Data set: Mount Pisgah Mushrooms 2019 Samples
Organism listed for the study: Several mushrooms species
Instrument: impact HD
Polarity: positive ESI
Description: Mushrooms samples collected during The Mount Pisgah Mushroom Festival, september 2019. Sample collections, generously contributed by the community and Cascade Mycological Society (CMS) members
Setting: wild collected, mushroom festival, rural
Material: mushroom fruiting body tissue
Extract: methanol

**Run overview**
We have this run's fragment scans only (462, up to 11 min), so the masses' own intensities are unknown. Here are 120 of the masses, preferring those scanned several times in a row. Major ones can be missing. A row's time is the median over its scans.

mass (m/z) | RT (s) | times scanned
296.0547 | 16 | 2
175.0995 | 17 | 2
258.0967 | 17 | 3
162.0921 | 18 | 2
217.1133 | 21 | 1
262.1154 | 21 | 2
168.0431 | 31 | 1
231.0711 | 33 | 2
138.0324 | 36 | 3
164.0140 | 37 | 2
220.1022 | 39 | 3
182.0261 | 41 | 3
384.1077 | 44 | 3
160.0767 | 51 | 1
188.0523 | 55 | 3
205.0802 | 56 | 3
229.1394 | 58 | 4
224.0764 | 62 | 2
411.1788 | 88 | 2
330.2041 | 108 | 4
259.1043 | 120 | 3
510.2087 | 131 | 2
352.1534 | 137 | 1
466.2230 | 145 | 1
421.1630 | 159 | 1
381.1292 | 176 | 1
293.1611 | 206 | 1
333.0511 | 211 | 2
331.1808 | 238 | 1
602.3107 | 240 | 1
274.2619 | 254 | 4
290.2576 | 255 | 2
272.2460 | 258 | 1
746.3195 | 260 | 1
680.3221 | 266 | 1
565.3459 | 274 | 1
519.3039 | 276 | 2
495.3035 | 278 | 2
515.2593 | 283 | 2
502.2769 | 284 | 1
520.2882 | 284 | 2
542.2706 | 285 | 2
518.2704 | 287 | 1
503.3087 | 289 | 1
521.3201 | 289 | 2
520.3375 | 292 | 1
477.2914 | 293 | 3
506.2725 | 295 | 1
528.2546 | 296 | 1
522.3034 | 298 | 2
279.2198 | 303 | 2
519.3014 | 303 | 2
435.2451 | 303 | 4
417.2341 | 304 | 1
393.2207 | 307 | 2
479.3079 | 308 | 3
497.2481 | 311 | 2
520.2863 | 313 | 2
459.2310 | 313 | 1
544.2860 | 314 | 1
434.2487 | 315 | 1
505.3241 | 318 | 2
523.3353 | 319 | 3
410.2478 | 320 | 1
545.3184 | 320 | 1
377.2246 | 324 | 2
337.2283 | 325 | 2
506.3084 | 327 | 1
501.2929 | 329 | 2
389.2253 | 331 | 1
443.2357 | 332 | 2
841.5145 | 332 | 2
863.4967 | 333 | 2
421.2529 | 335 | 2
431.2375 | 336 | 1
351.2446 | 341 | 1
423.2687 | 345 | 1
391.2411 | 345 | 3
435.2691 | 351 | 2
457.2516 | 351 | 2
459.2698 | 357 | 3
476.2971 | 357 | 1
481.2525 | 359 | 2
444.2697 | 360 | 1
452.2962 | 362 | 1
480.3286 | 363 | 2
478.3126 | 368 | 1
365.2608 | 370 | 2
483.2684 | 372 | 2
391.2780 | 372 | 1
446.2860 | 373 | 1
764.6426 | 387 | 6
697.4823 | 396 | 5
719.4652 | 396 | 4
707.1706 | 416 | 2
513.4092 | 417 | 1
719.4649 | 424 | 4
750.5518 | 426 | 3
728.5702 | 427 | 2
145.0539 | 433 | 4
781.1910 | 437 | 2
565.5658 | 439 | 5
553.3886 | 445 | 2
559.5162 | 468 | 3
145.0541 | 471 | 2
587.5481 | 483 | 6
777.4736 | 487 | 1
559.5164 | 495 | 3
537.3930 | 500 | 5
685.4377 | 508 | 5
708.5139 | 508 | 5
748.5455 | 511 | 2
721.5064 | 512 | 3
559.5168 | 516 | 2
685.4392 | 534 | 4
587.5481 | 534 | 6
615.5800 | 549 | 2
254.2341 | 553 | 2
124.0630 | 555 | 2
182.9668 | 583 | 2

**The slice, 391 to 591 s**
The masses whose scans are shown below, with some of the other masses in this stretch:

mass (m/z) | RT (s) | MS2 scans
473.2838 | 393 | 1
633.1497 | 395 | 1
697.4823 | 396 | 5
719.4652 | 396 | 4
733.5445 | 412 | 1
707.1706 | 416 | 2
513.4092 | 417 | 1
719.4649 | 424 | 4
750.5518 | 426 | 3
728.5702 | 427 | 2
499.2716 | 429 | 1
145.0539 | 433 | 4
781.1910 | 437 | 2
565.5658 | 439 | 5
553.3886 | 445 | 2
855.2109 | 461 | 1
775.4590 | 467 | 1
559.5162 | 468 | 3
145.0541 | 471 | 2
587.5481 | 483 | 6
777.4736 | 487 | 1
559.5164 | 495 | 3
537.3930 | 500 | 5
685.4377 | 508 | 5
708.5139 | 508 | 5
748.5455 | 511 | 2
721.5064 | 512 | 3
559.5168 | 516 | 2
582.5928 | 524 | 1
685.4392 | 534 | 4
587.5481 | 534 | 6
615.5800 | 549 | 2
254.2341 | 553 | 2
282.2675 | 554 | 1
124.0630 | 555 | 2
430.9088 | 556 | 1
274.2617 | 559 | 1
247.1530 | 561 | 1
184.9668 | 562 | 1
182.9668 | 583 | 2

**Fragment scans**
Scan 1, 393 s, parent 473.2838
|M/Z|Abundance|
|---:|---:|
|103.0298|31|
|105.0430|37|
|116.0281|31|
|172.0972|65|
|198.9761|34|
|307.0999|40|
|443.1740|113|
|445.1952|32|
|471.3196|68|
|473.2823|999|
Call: Low-mass fragments fit 172.0972 C8H14NO3+. No formula scored well. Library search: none.

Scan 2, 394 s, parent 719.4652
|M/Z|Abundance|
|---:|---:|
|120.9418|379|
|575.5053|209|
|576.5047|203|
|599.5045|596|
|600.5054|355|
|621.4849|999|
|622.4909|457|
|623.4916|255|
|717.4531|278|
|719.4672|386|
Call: Tentative composition C39H69NaO8P+.

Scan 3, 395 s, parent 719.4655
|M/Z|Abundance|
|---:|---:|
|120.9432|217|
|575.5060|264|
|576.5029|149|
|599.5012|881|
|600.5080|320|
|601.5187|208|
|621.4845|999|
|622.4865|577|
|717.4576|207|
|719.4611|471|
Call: Tentative composition C39H69NaO8P+. Estimated probability 0.51.
Annotated peaks: 575.5060 C37H67O4+ (loss of C2H2NaO4P); 599.5012 C37H68NaO4+ (loss of C2HO4P); 621.4845 C39H66NaO4+ (loss of H3PO4)

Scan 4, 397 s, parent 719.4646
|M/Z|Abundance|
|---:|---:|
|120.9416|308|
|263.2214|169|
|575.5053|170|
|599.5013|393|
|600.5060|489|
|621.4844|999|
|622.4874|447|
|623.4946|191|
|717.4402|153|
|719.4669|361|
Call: Tentative composition C39H69NaO8P+. Estimated probability 0.51.
Annotated peaks: 263.2214 C14H31O4+; 575.5053 C37H67O4+ (loss of C2H2NaO4P); 599.5013 C37H68NaO4+ (loss of C2HO4P); 621.4844 C39H66NaO4+ (loss of H3PO4); 719.4669 C39H69NaO8P+ (precursor)

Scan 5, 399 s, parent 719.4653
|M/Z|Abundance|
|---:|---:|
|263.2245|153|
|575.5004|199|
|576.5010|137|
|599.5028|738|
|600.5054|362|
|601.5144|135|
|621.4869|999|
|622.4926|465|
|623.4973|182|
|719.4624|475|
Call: Tentative composition C39H69NaO8P+. Estimated probability 0.51.
Annotated peaks: 599.5028 C37H68NaO4+ (loss of C2HO4P); 621.4869 C39H66NaO4+ (loss of H3PO4); 719.4624 C39H69NaO8P+ (precursor)

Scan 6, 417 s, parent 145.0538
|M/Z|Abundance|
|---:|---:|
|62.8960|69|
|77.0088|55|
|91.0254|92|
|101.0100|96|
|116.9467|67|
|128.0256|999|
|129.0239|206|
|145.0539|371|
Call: Tentative composition C6H10ClN2+. This scan alone may not settle the call. Estimated probability 0.64.
Annotated peaks: 128.0256 C6H7ClN+ (loss of NH3); 145.0539 C6H10ClN2+ (precursor)

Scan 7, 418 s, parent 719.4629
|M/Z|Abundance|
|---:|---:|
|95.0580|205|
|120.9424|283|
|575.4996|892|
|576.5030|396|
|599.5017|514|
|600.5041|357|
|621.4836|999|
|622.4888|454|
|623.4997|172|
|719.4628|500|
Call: Tentative composition C39H69NaO8P+. This scan alone may not settle the call.

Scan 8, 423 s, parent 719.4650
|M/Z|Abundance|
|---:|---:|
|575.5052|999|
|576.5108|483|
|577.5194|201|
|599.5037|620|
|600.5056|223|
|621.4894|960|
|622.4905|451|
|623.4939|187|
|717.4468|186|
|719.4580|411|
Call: C39H69NaO8P+; most likely C39H69O8P as [M+Na]+. No structure assigned. Estimated probability 0.84. Likely class: Glycerophospholipids. This scan alone may not settle the call.
Annotated peaks: 575.5052 C37H67O4+ (loss of C2H2NaO4P); 577.5194 C37H69O4+ (loss of C2NaO4P); 599.5037 C37H68NaO4+ (loss of C2HO4P); 719.4580 C39H69NaO8P+ (precursor)

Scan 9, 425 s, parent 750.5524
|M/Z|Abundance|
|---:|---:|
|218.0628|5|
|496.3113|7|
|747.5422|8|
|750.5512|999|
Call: Tentative composition C41H77NNaO9+. This scan alone may not settle the call.

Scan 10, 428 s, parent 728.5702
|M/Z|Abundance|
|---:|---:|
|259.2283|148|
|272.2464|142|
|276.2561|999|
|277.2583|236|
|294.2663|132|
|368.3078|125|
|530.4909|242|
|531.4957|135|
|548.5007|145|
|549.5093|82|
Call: Tentative composition C41H78NO9+. This scan alone may not settle the call. Much of the strong signal is not assigned to this ion.

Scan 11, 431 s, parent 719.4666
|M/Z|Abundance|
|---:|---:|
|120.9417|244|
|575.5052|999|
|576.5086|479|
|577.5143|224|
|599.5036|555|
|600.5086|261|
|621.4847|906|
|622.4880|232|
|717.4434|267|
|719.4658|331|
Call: C39H69NaO8P+; most likely C39H69O8P as [M+Na]+. No structure assigned. Estimated probability 0.74. Likely class: Glycerophospholipids. This scan alone may not settle the call.
Annotated peaks: 575.5052 C37H67O4+ (loss of C2H2NaO4P); 599.5036 C37H68NaO4+ (loss of C2HO4P); 621.4847 C39H66NaO4+ (loss of H3PO4); 719.4658 C39H69NaO8P+ (precursor)

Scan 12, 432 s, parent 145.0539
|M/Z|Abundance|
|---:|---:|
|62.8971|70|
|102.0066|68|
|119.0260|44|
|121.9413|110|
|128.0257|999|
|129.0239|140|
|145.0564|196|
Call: Tentative composition C6H10ClN2+. This scan alone may not settle the call. Estimated probability 0.73.
Annotated peaks: 128.0257 C6H7ClN+ (loss of NH3)

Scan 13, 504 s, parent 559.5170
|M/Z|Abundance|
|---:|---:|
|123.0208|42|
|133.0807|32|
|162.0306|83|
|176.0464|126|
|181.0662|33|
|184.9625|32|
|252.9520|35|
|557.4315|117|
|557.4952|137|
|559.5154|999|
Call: Reads as inorganic or metal-containing ion. This scan alone may not settle the call. Estimated probability 0.55.

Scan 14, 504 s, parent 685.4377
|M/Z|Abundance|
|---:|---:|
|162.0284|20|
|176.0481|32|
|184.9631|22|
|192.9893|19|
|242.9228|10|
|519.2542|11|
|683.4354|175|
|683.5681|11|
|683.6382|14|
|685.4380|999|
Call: Tentative composition C42H63NaO4P+. Another ion of the same compound would help confirm this.

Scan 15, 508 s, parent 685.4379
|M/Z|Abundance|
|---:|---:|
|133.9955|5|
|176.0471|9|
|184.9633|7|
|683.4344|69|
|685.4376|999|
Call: Ion formula C42H63NaO4P+; adduct and structure open. Another ion of the same compound would help confirm this.

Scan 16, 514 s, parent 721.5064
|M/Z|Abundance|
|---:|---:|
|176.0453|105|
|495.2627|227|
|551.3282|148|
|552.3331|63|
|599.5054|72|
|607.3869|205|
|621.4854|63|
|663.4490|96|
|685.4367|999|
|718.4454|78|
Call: Tentative composition C44H70N2O4P+. Another ion of the same compound would help confirm this. Much of the strong signal is not assigned to this ion.

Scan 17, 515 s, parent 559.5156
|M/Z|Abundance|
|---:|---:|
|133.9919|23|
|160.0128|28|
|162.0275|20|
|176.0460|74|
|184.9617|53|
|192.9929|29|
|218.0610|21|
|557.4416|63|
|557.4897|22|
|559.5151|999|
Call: Reads as inorganic or metal-containing ion. This scan alone may not settle the call. Estimated probability 0.78.

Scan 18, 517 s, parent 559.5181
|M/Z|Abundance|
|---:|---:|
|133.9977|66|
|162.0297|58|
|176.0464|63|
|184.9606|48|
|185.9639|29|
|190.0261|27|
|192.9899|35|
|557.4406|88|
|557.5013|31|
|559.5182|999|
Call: Reads as inorganic or metal-containing ion. This scan alone may not settle the call. Estimated probability 0.59.

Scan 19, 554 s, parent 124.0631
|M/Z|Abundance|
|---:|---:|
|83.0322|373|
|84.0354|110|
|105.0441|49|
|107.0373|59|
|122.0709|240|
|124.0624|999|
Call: Losses from the precursor: NH3 to 107.0373. No formula scored well. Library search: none.

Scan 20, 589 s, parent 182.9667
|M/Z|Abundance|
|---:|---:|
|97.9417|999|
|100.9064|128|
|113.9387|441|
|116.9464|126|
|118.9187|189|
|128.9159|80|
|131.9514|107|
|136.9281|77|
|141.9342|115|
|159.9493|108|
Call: Reads as inorganic or metal-containing ion. Estimated probability 0.80.

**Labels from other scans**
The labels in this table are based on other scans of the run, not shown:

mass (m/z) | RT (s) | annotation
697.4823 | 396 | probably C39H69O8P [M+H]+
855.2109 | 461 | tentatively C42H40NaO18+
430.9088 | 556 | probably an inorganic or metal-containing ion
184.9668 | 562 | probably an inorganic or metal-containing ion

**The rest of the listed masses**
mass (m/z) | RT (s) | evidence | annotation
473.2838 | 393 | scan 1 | no label
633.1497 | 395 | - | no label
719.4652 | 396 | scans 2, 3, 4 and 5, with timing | probably [M+Na]+ of the molecule that gives 697.4823 (C39H69O8P)
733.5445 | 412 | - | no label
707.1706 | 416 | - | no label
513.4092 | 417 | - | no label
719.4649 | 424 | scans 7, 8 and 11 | probably C39H69O8P [M+Na]+
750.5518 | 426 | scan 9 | tentatively C41H77NNaO9+
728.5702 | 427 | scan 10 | tentatively C41H78NO9+ (the spectrum may be mixed)
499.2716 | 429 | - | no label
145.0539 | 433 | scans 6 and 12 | tentatively C6H10ClN2+
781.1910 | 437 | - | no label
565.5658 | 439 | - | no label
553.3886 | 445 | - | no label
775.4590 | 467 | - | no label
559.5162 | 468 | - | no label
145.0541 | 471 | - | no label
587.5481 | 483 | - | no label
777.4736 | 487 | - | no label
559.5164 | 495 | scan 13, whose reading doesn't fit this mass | no label
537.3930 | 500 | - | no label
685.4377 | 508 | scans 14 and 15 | tentatively C42H63NaO4P+
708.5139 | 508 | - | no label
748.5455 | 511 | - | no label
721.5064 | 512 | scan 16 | tentatively C44H70N2O4P+ (the spectrum may be mixed)
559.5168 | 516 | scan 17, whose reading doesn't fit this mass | no label
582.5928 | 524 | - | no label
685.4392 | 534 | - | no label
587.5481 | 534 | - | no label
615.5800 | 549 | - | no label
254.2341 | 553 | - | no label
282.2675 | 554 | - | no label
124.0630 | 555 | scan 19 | no label
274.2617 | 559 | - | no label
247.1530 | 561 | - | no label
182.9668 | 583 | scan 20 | probably an inorganic or metal-containing ion

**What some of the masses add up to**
- At 396 s, 2 masses probably come from one molecule, C39H69O8P: 697.4823 [M+H]+ and 719.4652 [M+Na]+.